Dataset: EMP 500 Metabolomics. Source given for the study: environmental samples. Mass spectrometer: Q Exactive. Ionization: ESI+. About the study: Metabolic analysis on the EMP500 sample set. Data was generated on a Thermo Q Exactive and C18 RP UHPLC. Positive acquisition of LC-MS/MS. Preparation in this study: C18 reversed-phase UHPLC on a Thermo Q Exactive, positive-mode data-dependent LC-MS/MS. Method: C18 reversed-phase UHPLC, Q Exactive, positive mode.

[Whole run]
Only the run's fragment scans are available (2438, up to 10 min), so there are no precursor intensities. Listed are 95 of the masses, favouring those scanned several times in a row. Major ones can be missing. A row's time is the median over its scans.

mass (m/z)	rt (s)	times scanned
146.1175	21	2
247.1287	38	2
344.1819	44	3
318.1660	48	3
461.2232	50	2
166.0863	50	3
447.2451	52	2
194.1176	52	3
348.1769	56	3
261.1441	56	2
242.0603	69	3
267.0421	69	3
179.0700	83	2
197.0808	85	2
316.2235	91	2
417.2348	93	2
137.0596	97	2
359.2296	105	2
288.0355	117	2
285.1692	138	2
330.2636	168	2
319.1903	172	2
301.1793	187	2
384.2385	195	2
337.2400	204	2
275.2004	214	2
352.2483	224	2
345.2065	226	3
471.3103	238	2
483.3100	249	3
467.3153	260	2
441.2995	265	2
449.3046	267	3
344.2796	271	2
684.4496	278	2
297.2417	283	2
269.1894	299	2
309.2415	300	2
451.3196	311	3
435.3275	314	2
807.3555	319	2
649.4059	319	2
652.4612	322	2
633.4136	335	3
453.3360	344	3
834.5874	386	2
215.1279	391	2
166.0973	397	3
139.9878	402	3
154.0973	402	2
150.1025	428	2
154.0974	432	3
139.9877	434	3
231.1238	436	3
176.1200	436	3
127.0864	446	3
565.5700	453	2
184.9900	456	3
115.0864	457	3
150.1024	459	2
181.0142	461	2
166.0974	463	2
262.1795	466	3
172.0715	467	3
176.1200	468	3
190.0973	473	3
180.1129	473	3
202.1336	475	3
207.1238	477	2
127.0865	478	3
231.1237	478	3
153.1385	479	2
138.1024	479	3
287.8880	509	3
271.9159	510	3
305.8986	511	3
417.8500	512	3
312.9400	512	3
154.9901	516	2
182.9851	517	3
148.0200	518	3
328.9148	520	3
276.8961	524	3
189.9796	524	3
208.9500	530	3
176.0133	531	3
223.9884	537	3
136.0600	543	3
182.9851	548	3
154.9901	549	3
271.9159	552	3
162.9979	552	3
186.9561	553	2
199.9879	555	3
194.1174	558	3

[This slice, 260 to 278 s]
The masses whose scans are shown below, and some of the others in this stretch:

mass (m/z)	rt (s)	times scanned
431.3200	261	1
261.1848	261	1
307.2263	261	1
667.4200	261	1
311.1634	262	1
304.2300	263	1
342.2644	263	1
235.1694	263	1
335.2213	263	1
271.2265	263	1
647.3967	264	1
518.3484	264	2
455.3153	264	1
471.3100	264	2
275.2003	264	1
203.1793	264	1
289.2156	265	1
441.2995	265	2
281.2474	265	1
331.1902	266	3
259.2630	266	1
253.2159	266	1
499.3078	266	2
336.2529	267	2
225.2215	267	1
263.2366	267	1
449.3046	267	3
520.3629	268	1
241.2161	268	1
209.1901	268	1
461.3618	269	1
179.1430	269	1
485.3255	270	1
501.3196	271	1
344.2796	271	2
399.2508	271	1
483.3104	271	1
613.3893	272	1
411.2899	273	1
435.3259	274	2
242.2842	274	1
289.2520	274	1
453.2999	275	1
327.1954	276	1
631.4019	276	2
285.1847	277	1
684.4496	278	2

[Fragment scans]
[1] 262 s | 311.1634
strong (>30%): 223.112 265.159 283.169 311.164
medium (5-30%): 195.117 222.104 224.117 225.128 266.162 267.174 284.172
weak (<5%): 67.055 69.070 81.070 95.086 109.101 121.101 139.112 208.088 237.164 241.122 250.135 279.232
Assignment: Ion formula C20H23O3+; adduct and structure open.
Fragment ions: 311.164 precursor | 283.169 C19H23O2+ (loss of CO) | 267.174 C19H23O+ (loss of CO2) | 265.159 C19H21O+ (loss of CH2O2) | 225.128 C16H17O+ (loss of C4H6O2) | 223.112 C16H15O+ (loss of C4H8O2) | 222.104 C16H14O+• | 195.117 C15H15+ | 81.070 C6H9+

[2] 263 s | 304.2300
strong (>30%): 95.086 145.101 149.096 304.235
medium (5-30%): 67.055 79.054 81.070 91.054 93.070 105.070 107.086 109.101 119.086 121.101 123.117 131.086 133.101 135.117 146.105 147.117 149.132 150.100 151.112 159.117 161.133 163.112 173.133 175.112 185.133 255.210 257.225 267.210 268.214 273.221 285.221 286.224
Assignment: By mass alone: 95.086 C7H11+, 93.070 C7H9+, 91.054 C7H7+, 81.070 C6H9+, 79.054 C6H7+, 67.055 C5H7+. Commonly read as 91.054 (benzyl or tropylium), though other structures fit. Ranked ion formulas (unconfirmed): C16H34NO2S+ 0.14. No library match.

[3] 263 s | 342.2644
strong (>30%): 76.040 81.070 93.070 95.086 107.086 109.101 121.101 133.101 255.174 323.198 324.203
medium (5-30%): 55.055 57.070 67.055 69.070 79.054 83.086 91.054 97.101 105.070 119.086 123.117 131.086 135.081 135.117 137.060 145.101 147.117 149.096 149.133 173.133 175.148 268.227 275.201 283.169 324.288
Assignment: Ion formula C19H36NO4+; adduct and structure open. A better scan would help confirm this.
Fragment ions: 275.201 C18H27O2+ | 268.227 C16H30NO2+ (loss of C3H6O2) | 175.148 C13H19+ | 173.133 C13H17+ | 149.133 C11H17+ | 149.096 C10H13O+ | 137.060 C8H9O2+ | 135.081 C9H11O+ | 131.086 C10H11+ | 123.117 C9H15+ | 119.086 C9H11+ | 109.101 C8H13+ | 107.086 C8H11+ | 105.070 C8H9+ | 97.101 C7H13+ | 95.086 C7H11+ | 93.070 C7H9+ | 91.054 C7H7+ | 83.086 C6H11+ | 81.070 C6H9+ | 79.054 C6H7+ | 69.070 C5H9+ | 67.055 C5H7+ | 57.070 C4H9+ | 55.055 C4H7+

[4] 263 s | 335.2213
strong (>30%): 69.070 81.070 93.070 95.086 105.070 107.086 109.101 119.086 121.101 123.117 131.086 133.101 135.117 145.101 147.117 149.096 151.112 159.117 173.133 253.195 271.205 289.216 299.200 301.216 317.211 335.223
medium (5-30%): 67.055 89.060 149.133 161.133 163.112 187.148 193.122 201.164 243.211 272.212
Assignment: Ion formula C20H31O4+; adduct and structure open.
Fragment ions: 335.223 precursor | 317.211 C20H29O3+ (loss of H2O) | 299.200 C20H27O2+ (loss of 2 H2O) | 289.216 C19H29O2+ (loss of CH2O2) | 271.205 C19H27O+ (loss of CH2O2 + H2O) | 253.195 C19H25+ | 243.211 C18H27+ (loss of C2H4O4) | 201.164 C15H21+ | 193.122 C12H17O2+ | 187.148 C14H19+ | 173.133 C13H17+ | 163.112 C11H15O+ | 161.133 C12H17+ | 151.112 C10H15O+ | 149.133 C11H17+ | 149.096 C10H13O+ | 131.086 C10H11+ | 123.117 C9H15+ | 119.086 C9H11+ | 109.101 C8H13+ | 107.086 C8H11+ | 105.070 C8H9+ | 95.086 C7H11+ | 93.070 C7H9+ | 81.070 C6H9+ | 69.070 C5H9+ | 67.055 C5H7+

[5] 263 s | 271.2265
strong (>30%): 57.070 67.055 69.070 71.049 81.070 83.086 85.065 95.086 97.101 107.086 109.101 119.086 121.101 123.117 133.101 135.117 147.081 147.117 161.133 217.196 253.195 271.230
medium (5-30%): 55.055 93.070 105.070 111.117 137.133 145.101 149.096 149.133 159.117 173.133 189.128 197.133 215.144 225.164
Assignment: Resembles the [M+H]+ spectrum of FA 18:2;O (m/z 297.2424); the precursor differs by -C2H2. 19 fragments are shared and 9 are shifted. So [M+H]+ of C16H30O3. The formula is firmer than the structure.
Fragment ions: 217.196 C16H25+ (loss of 3 H2O) | 173.133 C13H17+ | 149.133 C11H17+ | 137.133 C10H17+ | 123.117 C9H15+ | 119.086 C9H11+ | 111.117 C8H15+ | 109.101 C8H13+ | 107.086 C8H11+ | 105.070 C8H9+ | 97.101 C7H13+ | 95.086 C7H11+ | 93.070 C7H9+ | 85.065 C5H9O+ | 83.086 C6H11+ | 81.070 C6H9+ | 71.049 C4H7O+ | 69.070 C5H9+ | 67.055 C5H7+ | 57.070 C4H9+ | 55.055 C4H7+

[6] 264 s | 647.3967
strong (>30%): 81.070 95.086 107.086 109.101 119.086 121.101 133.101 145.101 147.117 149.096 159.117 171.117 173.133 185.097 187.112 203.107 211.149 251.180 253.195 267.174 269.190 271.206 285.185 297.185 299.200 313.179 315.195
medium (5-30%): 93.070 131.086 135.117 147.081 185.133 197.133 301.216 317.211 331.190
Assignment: By mass alone: 173.133 C13H17+, 171.117 C13H15+, 149.096 C10H13O+, 131.086 C10H11+, 119.086 C9H11+, 109.101 C8H13+, 107.086 C8H11+, 95.086 C7H11+, 93.070 C7H9+, 81.070 C6H9+. Ranked ion formulas (unconfirmed): C33H59O12+ 0.15. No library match.

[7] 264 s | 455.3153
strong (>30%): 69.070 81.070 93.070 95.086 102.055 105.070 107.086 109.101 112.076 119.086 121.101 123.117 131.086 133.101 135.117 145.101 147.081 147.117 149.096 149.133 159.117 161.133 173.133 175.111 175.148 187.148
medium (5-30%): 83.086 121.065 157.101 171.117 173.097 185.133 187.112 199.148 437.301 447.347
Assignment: Ion formula C29H43O4+; adduct and structure open.
Fragment ions: 199.148 C15H19+ | 187.148 C14H19+ | 187.112 C13H15O+ | 185.133 C14H17+ | 175.148 C13H19+ | 173.133 C13H17+ | 173.097 C12H13O+ | 171.117 C13H15+ | 161.133 C12H17+ | 157.101 C12H13+ | 149.133 C11H17+ | 149.096 C10H13O+ | 147.081 C10H11O+ | 131.086 C10H11+ | 123.117 C9H15+ | 121.065 C8H9O+ | 119.086 C9H11+ | 109.101 C8H13+ | 107.086 C8H11+ | 105.070 C8H9+ | 95.086 C7H11+ | 93.070 C7H9+ | 83.086 C6H11+ | 81.070 C6H9+ | 69.070 C5H9+

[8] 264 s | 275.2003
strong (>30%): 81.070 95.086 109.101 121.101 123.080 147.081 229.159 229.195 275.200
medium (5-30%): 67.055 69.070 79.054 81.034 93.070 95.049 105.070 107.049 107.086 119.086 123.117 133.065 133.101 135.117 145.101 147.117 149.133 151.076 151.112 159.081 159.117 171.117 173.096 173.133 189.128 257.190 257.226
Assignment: Ion formula C18H27O2+; adduct and structure open.
Fragment ions: 275.200 precursor | 257.190 C18H25O+ (loss of H2O) | 229.195 C17H25+ (loss of CH2O2) | 229.159 C16H21O+ (loss of C2H6O) | 189.128 C13H17O+ (loss of C5H10O) | 173.133 C13H17+ | 173.096 C12H13O+ | 171.117 C13H15+ | 159.081 C11H11O+ | 151.112 C10H15O+ | 151.076 C9H11O2+ | 149.133 C11H17+ | 147.081 C10H11O+ | 133.065 C9H9O+ | 123.117 C9H15+ | 123.080 C8H11O+ | 119.086 C9H11+ | 109.101 C8H13+ | 107.086 C8H11+ | 107.049 C7H7O+ | 105.070 C8H9+ | 95.086 C7H11+ | 95.049 C6H7O+ | 93.070 C7H9+ | 81.070 C6H9+ | 81.034 C5H5O+ | 79.054 C6H7+ | 69.070 C5H9+ | 67.055 C5H7+

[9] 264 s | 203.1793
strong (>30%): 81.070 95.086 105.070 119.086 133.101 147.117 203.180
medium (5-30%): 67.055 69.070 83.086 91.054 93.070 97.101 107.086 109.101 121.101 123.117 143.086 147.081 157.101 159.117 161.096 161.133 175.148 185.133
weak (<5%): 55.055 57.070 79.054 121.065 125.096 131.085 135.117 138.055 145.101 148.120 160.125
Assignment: Ion formula C15H23+; adduct and structure open.
Fragment ions: 203.180 precursor | 175.148 C13H19+ (loss of C2H4) | 161.133 C12H17+ (loss of C3H6) | 131.085 C10H11+ (loss of C5H12) | 123.117 C9H15+ (loss of C6H8) | 119.086 C9H11+ (loss of C6H12) | 109.101 C8H13+ (loss of C7H10) | 107.086 C8H11+ (loss of C7H12) | 105.070 C8H9+ (loss of C7H14) | 97.101 C7H13+ | 95.086 C7H11+ | 93.070 C7H9+ | 91.054 C7H7+ | 83.086 C6H11+ | 81.070 C6H9+ | 79.054 C6H7+ | 69.070 C5H9+ | 67.055 C5H7+ | 57.070 C4H9+ | 55.055 C4H7+

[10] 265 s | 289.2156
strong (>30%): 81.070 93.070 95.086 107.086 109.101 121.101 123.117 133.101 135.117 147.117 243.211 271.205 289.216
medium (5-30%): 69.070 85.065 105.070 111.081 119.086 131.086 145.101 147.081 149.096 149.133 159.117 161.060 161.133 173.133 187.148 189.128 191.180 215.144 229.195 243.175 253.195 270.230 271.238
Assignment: Ion formula C19H29O2+; adduct and structure open.
Fragment ions: 289.216 precursor | 271.205 C19H27O+ (loss of H2O) | 253.195 C19H25+ (loss of 2 H2O) | 243.211 C18H27+ (loss of CH2O2) | 243.175 C17H23O+ (loss of C2H6O) | 229.195 C17H25+ (loss of C2H4O2) | 215.144 C15H19O+ (loss of C4H10O) | 191.180 C14H23+ (loss of C5H6O2) | 189.128 C13H17O+ | 187.148 C14H19+ | 173.133 C13H17+ | 161.133 C12H17+ | 161.060 C10H9O2+ | 149.133 C11H17+ | 149.096 C10H13O+ | 147.081 C10H11O+ | 131.086 C10H11+ | 123.117 C9H15+ | 119.086 C9H11+ | 111.081 C7H11O+ | 109.101 C8H13+ | 107.086 C8H11+ | 105.070 C8H9+ | 95.086 C7H11+ | 93.070 C7H9+ | 85.065 C5H9O+ | 81.070 C6H9+ | 69.070 C5H9+

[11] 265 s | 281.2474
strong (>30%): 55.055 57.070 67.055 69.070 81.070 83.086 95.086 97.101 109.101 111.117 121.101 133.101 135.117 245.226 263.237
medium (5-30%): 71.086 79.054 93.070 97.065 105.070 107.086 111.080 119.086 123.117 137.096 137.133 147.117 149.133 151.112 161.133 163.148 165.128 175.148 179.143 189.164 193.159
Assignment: Ion formula C18H33O2+; adduct and structure open. Class: Fatty Acyls.
Fragment ions: 263.237 C18H31O+ (loss of H2O) | 245.226 C18H29+ (loss of 2 H2O) | 193.159 C13H21O+ (loss of C5H12O) | 179.143 C12H19O+ | 165.128 C11H17O+ | 163.148 C12H19+ | 151.112 C10H15O+ | 149.133 C11H17+ | 137.133 C10H17+ | 137.096 C9H13O+ | 123.117 C9H15+ | 119.086 C9H11+ | 111.117 C8H15+ | 111.080 C7H11O+ | 109.101 C8H13+ | 107.086 C8H11+ | 105.070 C8H9+ | 97.101 C7H13+ | 97.065 C6H9O+ | 95.086 C7H11+ | 93.070 C7H9+ | 83.086 C6H11+ | 81.070 C6H9+ | 79.054 C6H7+ | 71.086 C5H11+ | 69.070 C5H9+ | 67.055 C5H7+ | 57.070 C4H9+ | 55.055 C4H7+

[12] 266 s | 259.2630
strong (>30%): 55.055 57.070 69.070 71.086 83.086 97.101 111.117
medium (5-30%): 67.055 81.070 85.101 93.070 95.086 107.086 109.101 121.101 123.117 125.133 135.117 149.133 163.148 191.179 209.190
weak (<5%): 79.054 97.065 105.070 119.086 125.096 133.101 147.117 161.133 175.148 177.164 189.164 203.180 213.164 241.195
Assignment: Likely formula C16H34O2 ([M+H]+, ion C16H35O2+). Class: Fatty Acyls.
Fragment ions: 125.133 C9H17+ | 123.117 C9H15+ | 111.117 C8H15+ | 109.101 C8H13+ | 97.101 C7H13+ | 95.086 C7H11+ | 85.101 C6H13+ | 83.086 C6H11+ | 81.070 C6H9+ | 71.086 C5H11+ | 69.070 C5H9+ | 67.055 C5H7+ | 57.070 C4H9+ | 55.055 C4H7+

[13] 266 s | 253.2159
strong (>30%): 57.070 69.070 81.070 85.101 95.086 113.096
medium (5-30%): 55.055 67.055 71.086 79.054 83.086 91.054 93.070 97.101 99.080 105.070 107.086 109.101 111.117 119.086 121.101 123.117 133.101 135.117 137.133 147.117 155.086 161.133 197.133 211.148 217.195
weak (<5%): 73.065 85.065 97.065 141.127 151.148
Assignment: Tentatively 10-keto palmitic acid, CCCCCCC(=O)CCCCCCCCC(=O)O (C16H30O3, [M+H-H2O]+). Class: Fatty Acyls.
Ranked candidates for C16H30O3 [M+H-H2O]+: 10-keto palmitic acid, CCCCCCC(=O)CCCCCCCCC(=O)O (0.58) | not listed (0.42)
Fragment ions: 217.195 C16H25+ (loss of 2 H2O) | 151.148 C11H19+ | 141.127 C9H17O+ | 137.133 C10H17+ | 123.117 C9H15+ | 119.086 C9H11+ | 113.096 C7H13O+ | 111.117 C8H15+ | 109.101 C8H13+ | 107.086 C8H11+ | 105.070 C8H9+ | 99.080 C6H11O+ | 97.101 C7H13+ | 97.065 C6H9O+ | 95.086 C7H11+ | 93.070 C7H9+ | 91.054 C7H7+ | 85.101 C6H13+ | 85.065 C5H9O+ | 83.086 C6H11+ | 81.070 C6H9+ | 79.054 C6H7+ | 73.065 C4H9O+ | 71.086 C5H11+ | 69.070 C5H9+ | 67.055 C5H7+ | 57.070 C4H9+ | 55.055 C4H7+

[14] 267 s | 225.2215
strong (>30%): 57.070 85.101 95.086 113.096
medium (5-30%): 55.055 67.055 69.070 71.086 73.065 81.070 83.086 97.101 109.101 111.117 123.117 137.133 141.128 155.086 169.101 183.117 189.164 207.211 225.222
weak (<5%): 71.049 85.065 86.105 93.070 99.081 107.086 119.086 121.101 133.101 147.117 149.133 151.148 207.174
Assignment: Ion formula C15H29O+; adduct and structure open.
Fragment ions: 225.222 precursor | 207.211 C15H27+ (loss of H2O) | 141.128 C9H17O+ (loss of C6H12) | 137.133 C10H17+ (loss of C5H12O) | 123.117 C9H15+ | 113.096 C7H13O+ | 111.117 C8H15+ | 109.101 C8H13+ | 97.101 C7H13+ | 95.086 C7H11+ | 85.101 C6H13+ | 83.086 C6H11+ | 81.070 C6H9+ | 73.065 C4H9O+ | 71.086 C5H11+ | 69.070 C5H9+ | 67.055 C5H7+ | 57.070 C4H9+ | 55.055 C4H7+

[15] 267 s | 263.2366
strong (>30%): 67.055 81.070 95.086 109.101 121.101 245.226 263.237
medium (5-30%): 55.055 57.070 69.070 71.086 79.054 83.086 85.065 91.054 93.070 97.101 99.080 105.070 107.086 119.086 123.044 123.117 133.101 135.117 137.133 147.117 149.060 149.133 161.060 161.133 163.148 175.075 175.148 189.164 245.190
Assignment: Ion formula C18H31O+; adduct and structure open. Class: Fatty Acyls.
Fragment ions: 263.237 precursor | 245.226 C18H29+ (loss of H2O) | 189.164 C14H21+ (loss of C4H10O) | 175.148 C13H19+ (loss of C5H12O) | 163.148 C12H19+ | 161.133 C12H17+ | 149.133 C11H17+ | 137.133 C10H17+ | 123.117 C9H15+ | 119.086 C9H11+ | 109.101 C8H13+ | 107.086 C8H11+ | 105.070 C8H9+ | 99.080 C6H11O+ | 97.101 C7H13+ | 95.086 C7H11+ | 93.070 C7H9+ | 91.054 C7H7+ | 85.065 C5H9O+ | 83.086 C6H11+ | 81.070 C6H9+ | 79.054 C6H7+ | 71.086 C5H11+ | 69.070 C5H9+ | 67.055 C5H7+ | 57.070 C4H9+ | 55.055 C4H7+

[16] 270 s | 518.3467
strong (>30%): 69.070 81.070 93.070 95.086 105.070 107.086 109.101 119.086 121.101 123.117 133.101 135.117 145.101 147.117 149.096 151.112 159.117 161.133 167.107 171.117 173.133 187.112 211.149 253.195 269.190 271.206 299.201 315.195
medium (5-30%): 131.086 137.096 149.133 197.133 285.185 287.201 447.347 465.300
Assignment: Likely formula C30H44O6 ([M+NH4]+, ion C30H48NO6+). Class: Prenol lipids.
Fragment ions: 465.300 C30H41O4+ (loss of 2 H2O + NH3) | 447.347 C28H47O4+ (loss of C2HNO2) | 315.195 C20H27O3+ | 299.201 C20H27O2+ | 287.201 C19H27O2+ | 285.185 C19H25O2+ | 271.206 C19H27O+ | 269.190 C19H25O+ | 253.195 C19H25+ | 211.149 C16H19+ | 197.133 C15H17+ | 187.112 C13H15O+ | 173.133 C13H17+ | 171.117 C13H15+ | 167.107 C10H15O2+ | 161.133 C12H17+ | 151.112 C10H15O+ | 149.133 C11H17+ | 149.096 C10H13O+ | 137.096 C9H13O+ | 131.086 C10H11+ | 123.117 C9H15+ | 119.086 C9H11+ | 109.101 C8H13+ | 107.086 C8H11+ | 105.070 C8H9+ | 95.086 C7H11+ | 93.070 C7H9+ | 81.070 C6H9+ | 69.070 C5H9+

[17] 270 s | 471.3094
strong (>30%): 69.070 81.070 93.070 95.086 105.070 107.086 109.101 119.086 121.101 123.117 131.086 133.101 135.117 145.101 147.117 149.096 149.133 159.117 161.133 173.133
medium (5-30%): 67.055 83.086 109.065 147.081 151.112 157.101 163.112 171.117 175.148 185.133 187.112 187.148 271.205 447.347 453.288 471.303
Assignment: Tentatively the lipid LPG O-16:0 (C22H47O8P, [M+H]+). A better scan would help confirm this.
Fragment ions: 471.303 precursor | 187.148 C14H19+ | 187.112 C13H15O+ | 185.133 C14H17+ | 175.148 C13H19+ | 173.133 C13H17+ | 171.117 C13H15+ | 163.112 C11H15O+ | 161.133 C12H17+ | 157.101 C12H13+ | 151.112 C10H15O+ | 149.133 C11H17+ | 149.096 C10H13O+ | 147.081 C10H11O+ | 131.086 C10H11+ | 123.117 C9H15+ | 119.086 C9H11+ | 109.101 C8H13+ | 109.065 C7H9O+ | 107.086 C8H11+ | 105.070 C8H9+ | 95.086 C7H11+ | 93.070 C7H9+ | 83.086 C6H11+ | 81.070 C6H9+ | 69.070 C5H9+ | 67.055 C5H7+

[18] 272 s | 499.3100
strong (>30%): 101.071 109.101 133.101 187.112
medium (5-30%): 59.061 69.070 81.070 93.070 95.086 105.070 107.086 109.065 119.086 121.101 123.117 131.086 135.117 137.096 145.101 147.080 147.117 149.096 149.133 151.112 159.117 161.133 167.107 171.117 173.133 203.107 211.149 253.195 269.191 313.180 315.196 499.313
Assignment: By mass alone: 173.133 C13H17+, 171.117 C13H15+, 161.133 C12H17+, 151.112 C10H15O+, 149.133 C11H17+, 149.096 C10H13O+, 137.096 C9H13O+, 131.086 C10H11+, 123.117 C9H15+, 119.086 C9H11+, 109.101 C8H13+, 107.086 C8H11+, 105.070 C8H9+, 101.071 C4H9N2O+, 95.086 C7H11+, 93.070 C7H9+, 81.070 C6H9+, 69.070 C5H9+, 59.061 C2H7N2+. Ranked ion formulas (unconfirmed): C28H43N4O2S+ 0.10. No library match.

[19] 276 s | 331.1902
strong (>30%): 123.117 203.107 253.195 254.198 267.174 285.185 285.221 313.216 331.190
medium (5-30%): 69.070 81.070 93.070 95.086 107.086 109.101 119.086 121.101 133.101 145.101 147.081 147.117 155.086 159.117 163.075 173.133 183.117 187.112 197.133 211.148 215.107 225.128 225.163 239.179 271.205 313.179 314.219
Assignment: Likely formula C20H26O4 ([M+H]+, ion C20H27O4+).
Ranked candidates for C20H26O4 [M+H]+: 15-Hydroxy-7-oxodehydroabietic acid, CC(C)(O)c1ccc2c(c1)C(=O)CC1C(C)(C(=O)O)CCCC21C (0.09) | C=C1C(=O)C23CCC4C(C)(C(=O)O)CCCC4(C)C2=CCC1(O)C3 (0.03) | not listed (0.88)
Fragment ions: 331.190 precursor | 313.179 C20H25O3+ (loss of H2O) | 285.185 C19H25O2+ (loss of CH2O2) | 267.174 C19H23O+ (loss of CH2O2 + H2O) | 253.195 C19H25+ (loss of CH2O4) | 239.179 C18H23+ (loss of C2H4O4) | 225.163 C17H21+ | 225.128 C16H17O+ | 215.107 C14H15O2+ | 211.148 C16H19+ | 203.107 C13H15O2+ | 197.133 C15H17+ | 187.112 C13H15O+ | 183.117 C14H15+ | 173.133 C13H17+ | 163.075 C10H11O2+ | 155.086 C12H11+ | 147.081 C10H11O+ | 123.117 C9H15+ | 119.086 C9H11+ | 109.101 C8H13+ | 107.086 C8H11+ | 95.086 C7H11+ | 93.070 C7H9+ | 81.070 C6H9+ | 69.070 C5H9+

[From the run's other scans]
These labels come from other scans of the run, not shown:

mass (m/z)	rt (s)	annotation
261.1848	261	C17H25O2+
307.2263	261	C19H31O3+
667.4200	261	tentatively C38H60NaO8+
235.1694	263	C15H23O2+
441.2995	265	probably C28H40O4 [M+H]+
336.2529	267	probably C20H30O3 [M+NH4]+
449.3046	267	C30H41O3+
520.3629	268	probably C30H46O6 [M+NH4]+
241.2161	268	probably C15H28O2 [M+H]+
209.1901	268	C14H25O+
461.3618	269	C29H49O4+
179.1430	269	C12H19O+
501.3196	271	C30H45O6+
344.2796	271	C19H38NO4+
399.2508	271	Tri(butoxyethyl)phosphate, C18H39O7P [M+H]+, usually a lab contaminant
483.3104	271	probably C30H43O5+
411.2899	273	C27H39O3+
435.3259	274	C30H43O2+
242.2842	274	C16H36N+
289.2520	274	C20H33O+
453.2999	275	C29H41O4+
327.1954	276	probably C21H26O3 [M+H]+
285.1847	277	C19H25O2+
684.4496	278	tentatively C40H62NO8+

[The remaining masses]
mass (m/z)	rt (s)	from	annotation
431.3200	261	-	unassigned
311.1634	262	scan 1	C20H23O3+
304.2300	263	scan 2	unassigned
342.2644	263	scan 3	probably C19H36NO4+
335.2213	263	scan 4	C20H31O4+
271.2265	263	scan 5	probably C16H30O3 [M+H]+
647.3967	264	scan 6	unassigned
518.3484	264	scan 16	probably C30H44O6 [M+NH4]+
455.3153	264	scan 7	C29H43O4+
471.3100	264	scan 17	tentatively LPG O-16:0, C22H47O8P [M+H]+
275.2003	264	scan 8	C18H27O2+
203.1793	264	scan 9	C15H23+
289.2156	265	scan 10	C19H29O2+
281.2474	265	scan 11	C18H33O2+
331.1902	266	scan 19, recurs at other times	probably C20H26O4 [M+H]+ (perhaps background, or a peak's tail)
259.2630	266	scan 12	probably C16H34O2 [M+H]+
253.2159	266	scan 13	tentatively 10-keto palmitic acid, C16H30O3 [M+H-H2O]+
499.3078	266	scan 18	unassigned
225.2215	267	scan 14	C15H29O+
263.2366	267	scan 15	C18H31O+
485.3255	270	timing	probably [M+H-H2O]+ of the molecule that gives 520.3629 (C30H46O6)
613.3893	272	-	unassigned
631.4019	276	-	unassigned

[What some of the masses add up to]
- At 268 s, 2 masses probably come from one molecule, C30H46O6: 520.3629 [M+NH4]+ and 485.3255 [M+H-H2O]+.